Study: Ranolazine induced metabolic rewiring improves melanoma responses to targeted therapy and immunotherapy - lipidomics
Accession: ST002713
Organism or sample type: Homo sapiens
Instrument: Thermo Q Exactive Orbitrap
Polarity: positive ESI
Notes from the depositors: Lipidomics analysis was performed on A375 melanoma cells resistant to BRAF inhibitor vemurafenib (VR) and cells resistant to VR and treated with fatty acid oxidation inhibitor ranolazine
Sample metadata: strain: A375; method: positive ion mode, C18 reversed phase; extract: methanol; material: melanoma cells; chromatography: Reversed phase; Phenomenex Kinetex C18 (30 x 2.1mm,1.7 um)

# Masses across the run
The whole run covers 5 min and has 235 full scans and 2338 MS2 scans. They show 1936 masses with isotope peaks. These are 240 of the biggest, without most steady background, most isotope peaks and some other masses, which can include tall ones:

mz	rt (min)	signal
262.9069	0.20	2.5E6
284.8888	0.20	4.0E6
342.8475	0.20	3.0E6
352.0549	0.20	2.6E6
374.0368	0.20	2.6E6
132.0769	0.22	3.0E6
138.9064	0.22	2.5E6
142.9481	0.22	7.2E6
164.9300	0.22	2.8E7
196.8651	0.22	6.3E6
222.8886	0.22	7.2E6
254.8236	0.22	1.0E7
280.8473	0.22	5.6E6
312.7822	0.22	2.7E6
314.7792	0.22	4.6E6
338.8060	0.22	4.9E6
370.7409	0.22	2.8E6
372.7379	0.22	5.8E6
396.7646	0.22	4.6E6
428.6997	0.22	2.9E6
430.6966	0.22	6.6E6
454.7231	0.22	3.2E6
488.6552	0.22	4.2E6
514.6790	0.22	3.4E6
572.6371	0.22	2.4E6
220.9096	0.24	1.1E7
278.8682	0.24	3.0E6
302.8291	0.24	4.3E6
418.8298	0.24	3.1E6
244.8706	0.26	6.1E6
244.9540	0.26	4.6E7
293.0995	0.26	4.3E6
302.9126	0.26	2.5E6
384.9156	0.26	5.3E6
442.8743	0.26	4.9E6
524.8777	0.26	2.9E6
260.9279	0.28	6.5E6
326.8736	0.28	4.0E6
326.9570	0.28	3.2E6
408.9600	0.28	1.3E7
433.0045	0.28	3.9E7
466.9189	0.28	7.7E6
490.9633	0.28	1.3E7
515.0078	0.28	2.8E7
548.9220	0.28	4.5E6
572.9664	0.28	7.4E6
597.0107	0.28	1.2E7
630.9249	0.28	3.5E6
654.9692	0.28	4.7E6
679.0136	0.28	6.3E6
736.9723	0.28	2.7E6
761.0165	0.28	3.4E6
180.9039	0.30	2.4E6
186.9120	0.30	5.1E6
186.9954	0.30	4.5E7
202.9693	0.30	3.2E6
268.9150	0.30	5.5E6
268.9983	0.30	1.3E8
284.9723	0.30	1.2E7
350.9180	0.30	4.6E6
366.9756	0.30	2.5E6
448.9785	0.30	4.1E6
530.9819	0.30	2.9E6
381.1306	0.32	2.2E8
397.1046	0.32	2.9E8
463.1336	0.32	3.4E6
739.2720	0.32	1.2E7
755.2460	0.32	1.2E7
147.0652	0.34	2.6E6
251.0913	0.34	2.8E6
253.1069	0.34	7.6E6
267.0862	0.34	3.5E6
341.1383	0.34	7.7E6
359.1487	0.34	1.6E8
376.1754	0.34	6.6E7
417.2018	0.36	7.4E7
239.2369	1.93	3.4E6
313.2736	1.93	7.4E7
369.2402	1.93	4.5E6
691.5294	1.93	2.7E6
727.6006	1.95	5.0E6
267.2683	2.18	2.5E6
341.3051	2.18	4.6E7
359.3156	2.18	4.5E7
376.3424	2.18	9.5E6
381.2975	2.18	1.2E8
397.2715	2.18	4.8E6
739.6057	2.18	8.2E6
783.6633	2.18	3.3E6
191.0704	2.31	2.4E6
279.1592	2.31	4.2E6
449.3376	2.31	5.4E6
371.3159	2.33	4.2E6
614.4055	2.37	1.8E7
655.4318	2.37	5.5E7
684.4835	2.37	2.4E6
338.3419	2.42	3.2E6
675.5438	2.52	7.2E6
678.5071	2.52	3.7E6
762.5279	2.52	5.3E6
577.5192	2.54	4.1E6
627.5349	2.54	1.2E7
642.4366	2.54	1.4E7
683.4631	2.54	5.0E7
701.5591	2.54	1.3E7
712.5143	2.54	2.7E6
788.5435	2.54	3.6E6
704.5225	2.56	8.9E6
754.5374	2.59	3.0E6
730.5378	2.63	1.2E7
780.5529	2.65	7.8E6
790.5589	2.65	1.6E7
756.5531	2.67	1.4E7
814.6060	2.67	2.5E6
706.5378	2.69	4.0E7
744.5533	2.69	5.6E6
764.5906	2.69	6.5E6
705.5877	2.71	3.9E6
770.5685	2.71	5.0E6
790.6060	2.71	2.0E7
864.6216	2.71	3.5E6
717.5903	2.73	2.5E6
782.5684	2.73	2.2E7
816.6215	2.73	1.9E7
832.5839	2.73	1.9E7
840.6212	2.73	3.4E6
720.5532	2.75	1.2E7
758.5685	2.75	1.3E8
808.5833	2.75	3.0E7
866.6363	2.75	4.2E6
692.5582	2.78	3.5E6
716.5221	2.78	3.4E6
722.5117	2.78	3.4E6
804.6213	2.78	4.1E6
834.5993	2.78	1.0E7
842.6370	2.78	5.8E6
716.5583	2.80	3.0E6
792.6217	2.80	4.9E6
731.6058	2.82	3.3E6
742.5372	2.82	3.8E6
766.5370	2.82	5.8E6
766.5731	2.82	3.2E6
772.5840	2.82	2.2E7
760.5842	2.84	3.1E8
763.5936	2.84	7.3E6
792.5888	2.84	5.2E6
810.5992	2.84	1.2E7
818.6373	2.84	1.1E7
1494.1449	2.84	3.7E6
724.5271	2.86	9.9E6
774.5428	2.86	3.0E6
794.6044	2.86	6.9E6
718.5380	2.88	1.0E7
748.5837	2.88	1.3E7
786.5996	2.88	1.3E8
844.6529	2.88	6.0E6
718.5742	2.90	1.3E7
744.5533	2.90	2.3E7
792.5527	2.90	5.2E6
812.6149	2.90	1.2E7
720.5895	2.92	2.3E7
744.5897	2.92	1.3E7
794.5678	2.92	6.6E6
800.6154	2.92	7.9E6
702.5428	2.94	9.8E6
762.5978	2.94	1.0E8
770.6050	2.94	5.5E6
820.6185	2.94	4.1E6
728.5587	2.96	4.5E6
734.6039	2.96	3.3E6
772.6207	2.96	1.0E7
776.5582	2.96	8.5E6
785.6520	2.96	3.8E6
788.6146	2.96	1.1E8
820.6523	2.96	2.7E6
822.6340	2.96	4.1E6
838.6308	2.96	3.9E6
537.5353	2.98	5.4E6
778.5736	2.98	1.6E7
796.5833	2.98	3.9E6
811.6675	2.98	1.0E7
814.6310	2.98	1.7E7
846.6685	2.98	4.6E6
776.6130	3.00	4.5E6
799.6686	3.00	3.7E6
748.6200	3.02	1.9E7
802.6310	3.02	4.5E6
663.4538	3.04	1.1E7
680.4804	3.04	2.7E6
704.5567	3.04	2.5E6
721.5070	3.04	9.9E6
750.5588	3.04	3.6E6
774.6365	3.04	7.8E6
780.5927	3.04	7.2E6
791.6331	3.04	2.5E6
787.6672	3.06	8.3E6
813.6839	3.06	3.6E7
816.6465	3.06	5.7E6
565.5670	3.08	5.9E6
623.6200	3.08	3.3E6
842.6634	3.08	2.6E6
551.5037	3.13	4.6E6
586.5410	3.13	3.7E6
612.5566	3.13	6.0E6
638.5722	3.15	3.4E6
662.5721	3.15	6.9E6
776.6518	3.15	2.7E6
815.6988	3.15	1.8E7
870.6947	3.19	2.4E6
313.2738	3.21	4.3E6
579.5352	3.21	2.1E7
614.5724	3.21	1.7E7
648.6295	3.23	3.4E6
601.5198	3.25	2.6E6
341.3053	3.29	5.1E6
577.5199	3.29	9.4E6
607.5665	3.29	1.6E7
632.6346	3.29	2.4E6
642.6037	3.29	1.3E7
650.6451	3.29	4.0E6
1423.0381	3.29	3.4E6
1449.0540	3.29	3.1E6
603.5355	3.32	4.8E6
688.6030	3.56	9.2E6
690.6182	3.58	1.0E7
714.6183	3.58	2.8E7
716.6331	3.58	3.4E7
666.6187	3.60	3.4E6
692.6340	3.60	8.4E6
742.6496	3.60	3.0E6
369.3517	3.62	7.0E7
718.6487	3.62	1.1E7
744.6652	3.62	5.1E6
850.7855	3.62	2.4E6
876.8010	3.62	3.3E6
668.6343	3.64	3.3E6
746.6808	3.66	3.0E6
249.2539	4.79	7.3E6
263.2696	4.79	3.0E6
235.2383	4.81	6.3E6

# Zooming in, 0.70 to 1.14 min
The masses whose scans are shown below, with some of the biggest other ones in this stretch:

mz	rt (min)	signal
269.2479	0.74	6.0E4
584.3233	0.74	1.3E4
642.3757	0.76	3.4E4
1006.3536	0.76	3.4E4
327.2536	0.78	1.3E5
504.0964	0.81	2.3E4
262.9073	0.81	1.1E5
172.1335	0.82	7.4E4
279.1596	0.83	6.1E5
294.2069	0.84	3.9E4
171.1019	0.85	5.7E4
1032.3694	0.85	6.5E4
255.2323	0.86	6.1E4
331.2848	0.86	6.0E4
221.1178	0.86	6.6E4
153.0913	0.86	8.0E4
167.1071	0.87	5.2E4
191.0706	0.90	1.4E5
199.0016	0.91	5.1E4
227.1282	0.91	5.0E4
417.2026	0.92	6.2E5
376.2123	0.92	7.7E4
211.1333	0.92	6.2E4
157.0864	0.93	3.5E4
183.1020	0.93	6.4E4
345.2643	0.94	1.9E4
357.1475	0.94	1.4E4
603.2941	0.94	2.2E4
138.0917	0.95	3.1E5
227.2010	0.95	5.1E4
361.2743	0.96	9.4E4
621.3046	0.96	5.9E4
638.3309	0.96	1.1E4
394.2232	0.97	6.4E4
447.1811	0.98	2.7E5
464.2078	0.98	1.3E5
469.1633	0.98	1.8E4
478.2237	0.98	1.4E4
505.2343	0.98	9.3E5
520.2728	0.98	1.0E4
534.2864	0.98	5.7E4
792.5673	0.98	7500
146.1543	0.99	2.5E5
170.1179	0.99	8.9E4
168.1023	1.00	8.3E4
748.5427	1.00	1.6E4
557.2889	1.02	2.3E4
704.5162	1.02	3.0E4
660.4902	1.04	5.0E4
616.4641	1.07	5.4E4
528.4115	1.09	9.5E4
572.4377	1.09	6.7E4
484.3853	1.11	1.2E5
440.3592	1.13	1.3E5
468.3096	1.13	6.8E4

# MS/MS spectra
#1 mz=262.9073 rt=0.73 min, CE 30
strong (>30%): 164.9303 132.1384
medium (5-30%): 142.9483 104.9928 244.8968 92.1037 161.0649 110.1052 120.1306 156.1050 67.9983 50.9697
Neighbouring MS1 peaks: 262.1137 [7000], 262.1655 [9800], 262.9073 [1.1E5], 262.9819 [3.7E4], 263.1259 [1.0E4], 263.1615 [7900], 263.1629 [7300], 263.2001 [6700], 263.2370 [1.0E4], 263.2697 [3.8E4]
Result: Reads as inorganic or metal-containing ion. The spectrum may be mixed.

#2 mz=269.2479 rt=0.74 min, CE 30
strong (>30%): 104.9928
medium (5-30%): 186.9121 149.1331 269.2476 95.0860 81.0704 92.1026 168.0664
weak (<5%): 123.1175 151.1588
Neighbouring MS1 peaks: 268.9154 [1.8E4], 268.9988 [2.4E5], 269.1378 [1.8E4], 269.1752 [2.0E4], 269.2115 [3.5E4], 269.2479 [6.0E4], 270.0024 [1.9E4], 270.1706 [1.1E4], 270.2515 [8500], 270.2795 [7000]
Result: Low-mass fragments fit 95.0860 C7H11+, 81.0704 C6H9+. No confident formula. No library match. The spectrum may be mixed.

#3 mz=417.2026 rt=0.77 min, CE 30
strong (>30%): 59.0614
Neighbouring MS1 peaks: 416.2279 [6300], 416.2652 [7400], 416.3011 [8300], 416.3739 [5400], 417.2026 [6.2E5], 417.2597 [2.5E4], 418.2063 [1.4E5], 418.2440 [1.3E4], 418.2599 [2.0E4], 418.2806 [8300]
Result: Ion formula C22H29N2O6+; adduct and structure open. This ion alone may not settle the call.

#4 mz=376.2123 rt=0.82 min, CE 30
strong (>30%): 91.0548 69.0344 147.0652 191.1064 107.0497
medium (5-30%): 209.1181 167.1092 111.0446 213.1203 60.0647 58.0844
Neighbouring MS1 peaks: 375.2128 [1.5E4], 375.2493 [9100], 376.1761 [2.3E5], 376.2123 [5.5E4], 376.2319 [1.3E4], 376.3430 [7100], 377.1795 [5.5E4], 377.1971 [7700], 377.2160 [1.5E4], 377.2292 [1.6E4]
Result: Best ion formula, uncertain: C21H30NO5+. The spectrum may be mixed.
Candidates for C21H26O5 [M+NH4]+, with the chance of each: Bisphenol A (2,3-dihydroxypropyl) glycidyl ether, CC(C)(c1ccc(OCC(O)CO)cc1)c1ccc(OCC2CO2)cc1: 0.10; other: 0.90

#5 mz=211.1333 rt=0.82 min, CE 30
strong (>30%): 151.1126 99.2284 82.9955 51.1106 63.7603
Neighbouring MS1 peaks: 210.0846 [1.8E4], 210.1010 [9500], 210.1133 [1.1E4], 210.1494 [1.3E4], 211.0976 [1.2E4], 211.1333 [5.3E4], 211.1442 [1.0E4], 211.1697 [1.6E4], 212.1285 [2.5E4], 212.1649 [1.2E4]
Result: Mass differences fit C2H4O2 to 151.1126. Best ion formula, uncertain: C12H19O3+. This scan alone may not settle the call. Much of the strong signal is not assigned to this ion. The spectrum may be mixed.

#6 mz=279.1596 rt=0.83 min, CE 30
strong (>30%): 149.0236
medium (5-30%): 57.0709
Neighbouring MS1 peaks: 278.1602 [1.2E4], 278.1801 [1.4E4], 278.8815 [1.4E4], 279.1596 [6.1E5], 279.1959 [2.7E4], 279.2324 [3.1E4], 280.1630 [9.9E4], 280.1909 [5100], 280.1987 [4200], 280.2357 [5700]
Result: Likely Dibutyl phthalate, CCCCOC(=O)c1ccccc1C(=O)OCCCC or a close isomer (C16H22O4, [M+H]+). Class: Benzene and substituted derivatives.

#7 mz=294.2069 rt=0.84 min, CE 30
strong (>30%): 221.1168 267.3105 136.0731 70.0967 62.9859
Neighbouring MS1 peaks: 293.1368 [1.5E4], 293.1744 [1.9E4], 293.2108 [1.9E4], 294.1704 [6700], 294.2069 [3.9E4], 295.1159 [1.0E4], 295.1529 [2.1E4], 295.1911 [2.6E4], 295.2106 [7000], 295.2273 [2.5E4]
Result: Ion formula C17H28NO3+; adduct and structure open. This scan alone may not settle the call. Much of the strong signal is not assigned to this ion.

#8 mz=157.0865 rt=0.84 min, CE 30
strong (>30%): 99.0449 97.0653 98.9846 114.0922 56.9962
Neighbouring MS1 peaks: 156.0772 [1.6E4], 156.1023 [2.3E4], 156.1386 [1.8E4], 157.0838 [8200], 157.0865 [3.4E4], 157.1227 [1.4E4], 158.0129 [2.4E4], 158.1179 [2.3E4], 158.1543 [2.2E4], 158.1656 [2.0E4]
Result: Mass differences fit C2H4O2 to 97.0653. Best ion formula, uncertain: C8H13O3+. This scan alone may not settle the call. The spectrum may be mixed.

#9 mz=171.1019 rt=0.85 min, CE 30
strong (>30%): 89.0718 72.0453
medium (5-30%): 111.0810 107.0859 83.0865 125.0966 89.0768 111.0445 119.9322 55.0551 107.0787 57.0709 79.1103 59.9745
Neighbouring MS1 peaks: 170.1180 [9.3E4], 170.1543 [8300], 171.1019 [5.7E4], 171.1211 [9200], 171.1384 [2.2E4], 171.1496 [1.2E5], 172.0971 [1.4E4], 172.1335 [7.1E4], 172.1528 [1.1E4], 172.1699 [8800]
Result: Ion formula C9H15O3+; adduct and structure open. The spectrum may be mixed.

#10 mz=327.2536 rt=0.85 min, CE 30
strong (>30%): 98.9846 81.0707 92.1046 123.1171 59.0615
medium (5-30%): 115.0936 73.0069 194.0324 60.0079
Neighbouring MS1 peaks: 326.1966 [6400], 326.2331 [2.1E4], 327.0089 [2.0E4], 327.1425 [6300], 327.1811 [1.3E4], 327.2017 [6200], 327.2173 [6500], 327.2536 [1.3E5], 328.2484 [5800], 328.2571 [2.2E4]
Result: Best ion formula, uncertain: C19H35O4+. This scan alone may not settle the call. Much of the strong signal is not assigned to this ion.

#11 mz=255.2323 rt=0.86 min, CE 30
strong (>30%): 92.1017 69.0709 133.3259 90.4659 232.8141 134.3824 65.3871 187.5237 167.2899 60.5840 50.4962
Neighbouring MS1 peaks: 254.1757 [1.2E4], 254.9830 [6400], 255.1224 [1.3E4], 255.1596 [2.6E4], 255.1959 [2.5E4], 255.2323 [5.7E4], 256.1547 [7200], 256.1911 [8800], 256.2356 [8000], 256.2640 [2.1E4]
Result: Best ion formula, uncertain: C16H31O2+. Much of the strong signal is not assigned to this ion. The spectrum may be mixed.

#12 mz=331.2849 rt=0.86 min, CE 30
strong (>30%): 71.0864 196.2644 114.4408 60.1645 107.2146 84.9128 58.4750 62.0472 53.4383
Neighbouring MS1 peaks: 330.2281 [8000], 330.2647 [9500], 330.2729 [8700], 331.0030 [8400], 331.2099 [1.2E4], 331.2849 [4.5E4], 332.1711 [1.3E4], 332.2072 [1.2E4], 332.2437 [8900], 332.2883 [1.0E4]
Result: Best ion formula, uncertain: C19H39O4+. Much of the strong signal is not assigned to this ion.

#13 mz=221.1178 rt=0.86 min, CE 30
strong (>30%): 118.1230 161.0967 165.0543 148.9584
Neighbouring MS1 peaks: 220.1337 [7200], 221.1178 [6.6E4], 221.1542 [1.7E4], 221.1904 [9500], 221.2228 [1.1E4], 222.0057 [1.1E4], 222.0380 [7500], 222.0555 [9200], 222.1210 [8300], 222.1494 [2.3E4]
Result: Mass differences fit C2H4O2 to 161.0967. Best ion formula, uncertain: C13H17O3+. This scan alone may not settle the call.

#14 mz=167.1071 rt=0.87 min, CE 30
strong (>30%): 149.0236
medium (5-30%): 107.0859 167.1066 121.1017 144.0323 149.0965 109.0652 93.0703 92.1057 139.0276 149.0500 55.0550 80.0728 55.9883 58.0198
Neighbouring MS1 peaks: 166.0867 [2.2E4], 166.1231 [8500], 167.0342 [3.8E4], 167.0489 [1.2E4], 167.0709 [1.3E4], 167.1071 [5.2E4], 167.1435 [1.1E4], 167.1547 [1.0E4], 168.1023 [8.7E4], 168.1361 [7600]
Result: Low-mass fragments fit 121.1017 C9H13+, 109.0652 C7H9O+, 107.0859 C8H11+, 93.0703 C7H9+, 55.0550 C4H7+. No confident formula. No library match. The spectrum may be mixed.

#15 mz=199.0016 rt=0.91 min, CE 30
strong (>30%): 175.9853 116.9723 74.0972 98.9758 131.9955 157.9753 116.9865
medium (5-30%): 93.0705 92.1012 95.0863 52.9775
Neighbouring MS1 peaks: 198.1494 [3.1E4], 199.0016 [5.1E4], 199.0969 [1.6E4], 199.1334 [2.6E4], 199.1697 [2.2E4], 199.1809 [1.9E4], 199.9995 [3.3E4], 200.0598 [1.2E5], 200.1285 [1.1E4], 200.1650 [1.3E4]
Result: Reads as inorganic or metal-containing ion. The spectrum may be mixed.

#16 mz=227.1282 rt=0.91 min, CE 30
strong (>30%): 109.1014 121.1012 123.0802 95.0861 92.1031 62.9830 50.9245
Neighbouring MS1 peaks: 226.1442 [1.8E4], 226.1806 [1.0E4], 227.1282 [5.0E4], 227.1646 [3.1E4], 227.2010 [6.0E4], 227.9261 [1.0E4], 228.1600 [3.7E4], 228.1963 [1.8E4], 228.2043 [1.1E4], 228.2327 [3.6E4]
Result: Mass differences fit C5H8O4 to 95.0861. Best ion formula, uncertain: C12H19O4+. This scan alone may not settle the call. The spectrum may be mixed.

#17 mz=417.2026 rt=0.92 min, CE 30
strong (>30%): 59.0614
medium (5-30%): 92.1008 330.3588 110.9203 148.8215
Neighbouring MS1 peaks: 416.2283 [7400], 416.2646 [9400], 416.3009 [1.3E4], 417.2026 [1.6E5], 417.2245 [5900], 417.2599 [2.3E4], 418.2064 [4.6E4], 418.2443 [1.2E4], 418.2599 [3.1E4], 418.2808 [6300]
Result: Low-mass fragments fit 59.0614 C2H7N2+. Candidate ion formulas, none certain: C22H29N2O6+ 0.26. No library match.

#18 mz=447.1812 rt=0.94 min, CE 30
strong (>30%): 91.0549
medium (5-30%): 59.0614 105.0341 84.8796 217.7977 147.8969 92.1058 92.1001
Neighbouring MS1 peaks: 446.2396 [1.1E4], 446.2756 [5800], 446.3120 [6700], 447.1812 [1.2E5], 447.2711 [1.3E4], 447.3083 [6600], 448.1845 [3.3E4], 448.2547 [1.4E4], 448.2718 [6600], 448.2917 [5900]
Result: Low-mass fragments fit 91.0549 C7H7+, 59.0614 C2H7N2+. Candidate ion formulas, none certain: C28H23N4O2+ 0.11. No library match.

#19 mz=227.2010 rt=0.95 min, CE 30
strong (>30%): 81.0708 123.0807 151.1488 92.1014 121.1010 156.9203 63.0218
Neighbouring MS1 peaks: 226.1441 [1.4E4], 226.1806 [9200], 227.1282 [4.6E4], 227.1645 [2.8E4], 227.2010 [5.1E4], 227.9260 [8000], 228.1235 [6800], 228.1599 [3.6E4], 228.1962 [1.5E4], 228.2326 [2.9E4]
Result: Best ion formula, uncertain: C14H27O2+. The spectrum may be mixed.
Candidates for C14H26O2 [M+H]+, with the chance of each: [(Z)-dodec-6-enyl] acetate, CCCCCC=CCCCCCOC(C)=O: 0.17; CC(CO)OC(C)C1(C)C2CCC(C2)C1C: 0.08; CC(O)COC(C)C1(C)C2CCC(C2)C1C: 0.04; other: 0.71

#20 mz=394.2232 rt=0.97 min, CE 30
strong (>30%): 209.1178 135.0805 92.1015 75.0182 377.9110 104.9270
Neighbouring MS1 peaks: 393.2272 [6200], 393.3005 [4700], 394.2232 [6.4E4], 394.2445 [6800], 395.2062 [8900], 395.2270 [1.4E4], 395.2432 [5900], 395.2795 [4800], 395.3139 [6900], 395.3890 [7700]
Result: [M+NH4]+ of C21H28O6, probably Bisphenol A bis(2,3-dihydroxypropyl) ether, CC(C)(c1ccc(OCC(O)CO)cc1)c1ccc(OCC(O)CO)cc1. This scan alone may not settle the call.
Candidates for C21H28O6 [M+NH4]+, with the chance of each: Bisphenol A bis(2,3-dihydroxypropyl) ether, CC(C)(c1ccc(OCC(O)CO)cc1)c1ccc(OCC(O)CO)cc1: 0.78; other: 0.22

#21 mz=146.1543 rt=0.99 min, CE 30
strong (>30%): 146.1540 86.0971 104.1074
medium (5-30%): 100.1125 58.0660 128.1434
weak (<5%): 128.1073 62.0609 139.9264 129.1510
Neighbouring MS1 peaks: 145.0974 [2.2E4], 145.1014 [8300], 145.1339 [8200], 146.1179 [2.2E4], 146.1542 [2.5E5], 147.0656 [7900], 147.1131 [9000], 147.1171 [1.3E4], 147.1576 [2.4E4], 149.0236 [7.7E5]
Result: Assigned product ions: 104.1074 C5H14NO+, 100.1125 C6H14N+, 86.0971 C5H12N+. Ion C8H20NO+, likely [M+H]+ of C8H19NO; structure open. Class: Organonitrogen compounds.
Candidates for C8H19NO [M+H]+, with the chance of each: N-ethyl-N-propylpropan-1-amine oxide, CCC[N+]([O-])(CC)CCC: 0.31; CCCC[N+](C)([O-])CCC (in silico): 0.06; other: 0.63

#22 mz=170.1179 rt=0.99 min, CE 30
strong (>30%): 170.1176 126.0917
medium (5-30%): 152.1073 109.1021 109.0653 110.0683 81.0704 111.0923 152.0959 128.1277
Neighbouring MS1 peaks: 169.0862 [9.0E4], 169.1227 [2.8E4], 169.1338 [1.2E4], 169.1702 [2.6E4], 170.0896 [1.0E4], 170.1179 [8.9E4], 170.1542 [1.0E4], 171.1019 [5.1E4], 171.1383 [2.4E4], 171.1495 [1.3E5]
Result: Ion formula C9H16NO2+; adduct and structure open.

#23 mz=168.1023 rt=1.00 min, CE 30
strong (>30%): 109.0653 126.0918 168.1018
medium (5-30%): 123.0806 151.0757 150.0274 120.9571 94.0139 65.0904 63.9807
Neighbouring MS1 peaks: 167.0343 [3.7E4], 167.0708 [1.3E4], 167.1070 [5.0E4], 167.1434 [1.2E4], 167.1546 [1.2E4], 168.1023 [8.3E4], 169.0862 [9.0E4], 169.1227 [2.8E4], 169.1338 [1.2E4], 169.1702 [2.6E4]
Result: Mass differences fit NH3 to 151.0757, C2H2O to 126.0918, CH3NO to 123.0806. Ion C9H14NO2+, likely [M+H]+ of C9H13NO2; structure open.
Candidates, with the chance of each: Azaspirodecanedione, O=C1CC2(CCCC2)CC(=O)N1 as [M+H]+: 0.48; p-Tolyl acetate, CC(=O)Oc1ccc(C)cc1 as [M+NH4]+: 0.12; o-Tolyl acetate, CC(=O)Oc1ccccc1C as [M+NH4]+: 0.04; other: 0.36

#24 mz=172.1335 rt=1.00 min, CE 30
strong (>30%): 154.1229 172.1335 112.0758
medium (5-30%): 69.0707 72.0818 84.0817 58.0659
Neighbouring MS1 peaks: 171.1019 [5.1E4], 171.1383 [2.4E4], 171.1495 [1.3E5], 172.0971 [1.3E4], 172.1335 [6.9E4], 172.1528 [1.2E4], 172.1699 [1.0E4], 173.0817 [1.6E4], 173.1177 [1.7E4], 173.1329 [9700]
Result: Ion formula C9H18NO2+; adduct and structure open.

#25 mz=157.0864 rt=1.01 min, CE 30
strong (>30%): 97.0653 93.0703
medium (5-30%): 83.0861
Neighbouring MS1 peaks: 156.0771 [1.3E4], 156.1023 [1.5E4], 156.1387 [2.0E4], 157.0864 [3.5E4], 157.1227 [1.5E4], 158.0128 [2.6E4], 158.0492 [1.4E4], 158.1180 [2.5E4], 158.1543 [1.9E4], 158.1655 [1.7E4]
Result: Ion formula C8H13O3+; adduct and structure open.

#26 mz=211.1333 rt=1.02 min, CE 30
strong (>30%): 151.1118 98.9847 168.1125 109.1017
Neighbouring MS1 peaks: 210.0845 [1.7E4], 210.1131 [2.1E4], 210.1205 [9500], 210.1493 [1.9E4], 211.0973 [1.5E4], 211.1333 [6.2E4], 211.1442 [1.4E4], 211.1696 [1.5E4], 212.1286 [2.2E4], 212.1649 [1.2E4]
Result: Mass differences fit C2H4O2 to 151.1118. Best ion formula, uncertain: C12H19O3+. Much of the strong signal is not assigned to this ion. The spectrum may be mixed.

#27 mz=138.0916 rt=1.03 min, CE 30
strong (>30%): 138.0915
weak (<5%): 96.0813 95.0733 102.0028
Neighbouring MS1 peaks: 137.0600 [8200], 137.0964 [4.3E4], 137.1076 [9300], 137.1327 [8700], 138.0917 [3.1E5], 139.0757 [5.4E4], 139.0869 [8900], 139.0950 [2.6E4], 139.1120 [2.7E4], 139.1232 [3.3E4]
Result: Ion formula C8H12NO+; adduct and structure open.
Candidates for C8H11NO [M+H]+, with the chance of each: 2-Acetyl-1-ethylpyrrole, CCn1cccc1C(C)=O: 0.33; other: 0.67

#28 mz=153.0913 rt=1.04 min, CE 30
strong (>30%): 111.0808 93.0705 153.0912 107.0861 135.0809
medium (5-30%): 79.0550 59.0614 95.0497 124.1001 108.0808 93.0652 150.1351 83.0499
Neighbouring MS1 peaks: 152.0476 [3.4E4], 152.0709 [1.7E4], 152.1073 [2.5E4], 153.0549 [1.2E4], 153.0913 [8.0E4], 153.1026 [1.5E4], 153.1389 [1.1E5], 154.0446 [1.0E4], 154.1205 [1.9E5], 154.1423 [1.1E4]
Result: Ion formula C9H13O2+; adduct and structure open.

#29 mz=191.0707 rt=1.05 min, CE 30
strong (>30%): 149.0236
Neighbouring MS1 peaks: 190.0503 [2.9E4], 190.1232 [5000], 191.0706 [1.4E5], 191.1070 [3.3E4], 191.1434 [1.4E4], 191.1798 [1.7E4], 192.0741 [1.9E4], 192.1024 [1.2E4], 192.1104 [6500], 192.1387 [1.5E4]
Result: Ion formula C11H11O3+; adduct and structure open.

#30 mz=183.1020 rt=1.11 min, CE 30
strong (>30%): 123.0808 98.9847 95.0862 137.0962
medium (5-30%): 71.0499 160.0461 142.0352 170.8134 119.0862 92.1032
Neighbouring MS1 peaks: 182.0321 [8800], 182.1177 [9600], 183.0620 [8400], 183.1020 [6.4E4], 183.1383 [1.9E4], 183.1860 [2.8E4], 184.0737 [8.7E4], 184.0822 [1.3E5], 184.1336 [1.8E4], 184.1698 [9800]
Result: Ion formula C10H15O3+; adduct and structure open.

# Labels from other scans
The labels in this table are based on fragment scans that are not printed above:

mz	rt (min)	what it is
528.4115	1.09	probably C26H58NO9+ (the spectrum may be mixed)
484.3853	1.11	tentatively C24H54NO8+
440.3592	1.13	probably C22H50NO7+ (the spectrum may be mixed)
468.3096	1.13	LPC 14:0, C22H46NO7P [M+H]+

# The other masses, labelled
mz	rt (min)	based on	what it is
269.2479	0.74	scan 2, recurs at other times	unknown (perhaps background, or a peak's tail)
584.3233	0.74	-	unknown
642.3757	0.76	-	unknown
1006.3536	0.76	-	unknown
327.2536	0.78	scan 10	tentatively C19H35O4+ (the spectrum may be mixed)
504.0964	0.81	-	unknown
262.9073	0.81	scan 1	probably an inorganic or metal-containing ion
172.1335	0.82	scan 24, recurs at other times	C9H18NO2+ (perhaps background, or a peak's tail)
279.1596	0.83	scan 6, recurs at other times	likely Dibutyl phthalate or an isomer, C16H22O4 [M+H]+, usually a lab contaminant (perhaps background, or a peak's tail)
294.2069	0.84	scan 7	probably C17H28NO3+ (the spectrum may be mixed)
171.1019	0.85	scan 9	probably C9H15O3+ (the spectrum may be mixed)
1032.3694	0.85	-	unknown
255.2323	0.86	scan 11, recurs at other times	tentatively C16H31O2+ (the spectrum may be mixed) (perhaps background, or a peak's tail)
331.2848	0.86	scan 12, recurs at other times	tentatively C19H39O4+ (the spectrum may be mixed) (perhaps background, or a peak's tail)
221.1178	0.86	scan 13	tentatively C13H17O3+
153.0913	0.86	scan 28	C9H13O2+
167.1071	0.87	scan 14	unknown
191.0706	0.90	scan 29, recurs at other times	C11H11O3+ (perhaps background, or a peak's tail)
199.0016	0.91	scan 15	probably an inorganic or metal-containing ion
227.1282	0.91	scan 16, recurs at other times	tentatively C12H19O4+ (the spectrum may be mixed) (perhaps background, or a peak's tail)
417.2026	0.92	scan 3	probably C22H29N2O6+
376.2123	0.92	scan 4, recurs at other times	tentatively C21H30NO5+ (the spectrum may be mixed) (perhaps background, or a peak's tail)
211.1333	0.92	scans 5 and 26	tentatively C12H19O3+ (the spectrum may be mixed)
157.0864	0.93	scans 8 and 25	tentatively C8H13O3+ (the spectrum may be mixed)
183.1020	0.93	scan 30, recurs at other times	C10H15O3+ (perhaps background, or a peak's tail)
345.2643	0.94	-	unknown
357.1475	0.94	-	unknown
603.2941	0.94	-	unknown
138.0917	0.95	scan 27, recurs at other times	C8H12NO+ (perhaps background, or a peak's tail)
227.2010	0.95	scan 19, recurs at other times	tentatively C14H27O2+ (the spectrum may be mixed) (perhaps background, or a peak's tail)
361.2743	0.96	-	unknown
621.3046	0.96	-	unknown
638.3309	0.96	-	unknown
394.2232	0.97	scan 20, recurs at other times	likely Bisphenol A bis(2,3-dihydroxypropyl) ether, C21H28O6 [M+NH4]+, usually a lab contaminant (perhaps background, or a peak's tail)
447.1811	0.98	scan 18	unknown
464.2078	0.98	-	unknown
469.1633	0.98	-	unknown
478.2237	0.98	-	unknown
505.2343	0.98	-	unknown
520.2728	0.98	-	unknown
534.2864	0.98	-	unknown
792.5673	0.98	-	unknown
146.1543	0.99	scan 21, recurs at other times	probably C8H19NO [M+H]+ (perhaps background, or a peak's tail)
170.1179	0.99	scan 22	C9H16NO2+
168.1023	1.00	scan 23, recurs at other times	probably C9H13NO2 [M+H]+ (perhaps background, or a peak's tail)
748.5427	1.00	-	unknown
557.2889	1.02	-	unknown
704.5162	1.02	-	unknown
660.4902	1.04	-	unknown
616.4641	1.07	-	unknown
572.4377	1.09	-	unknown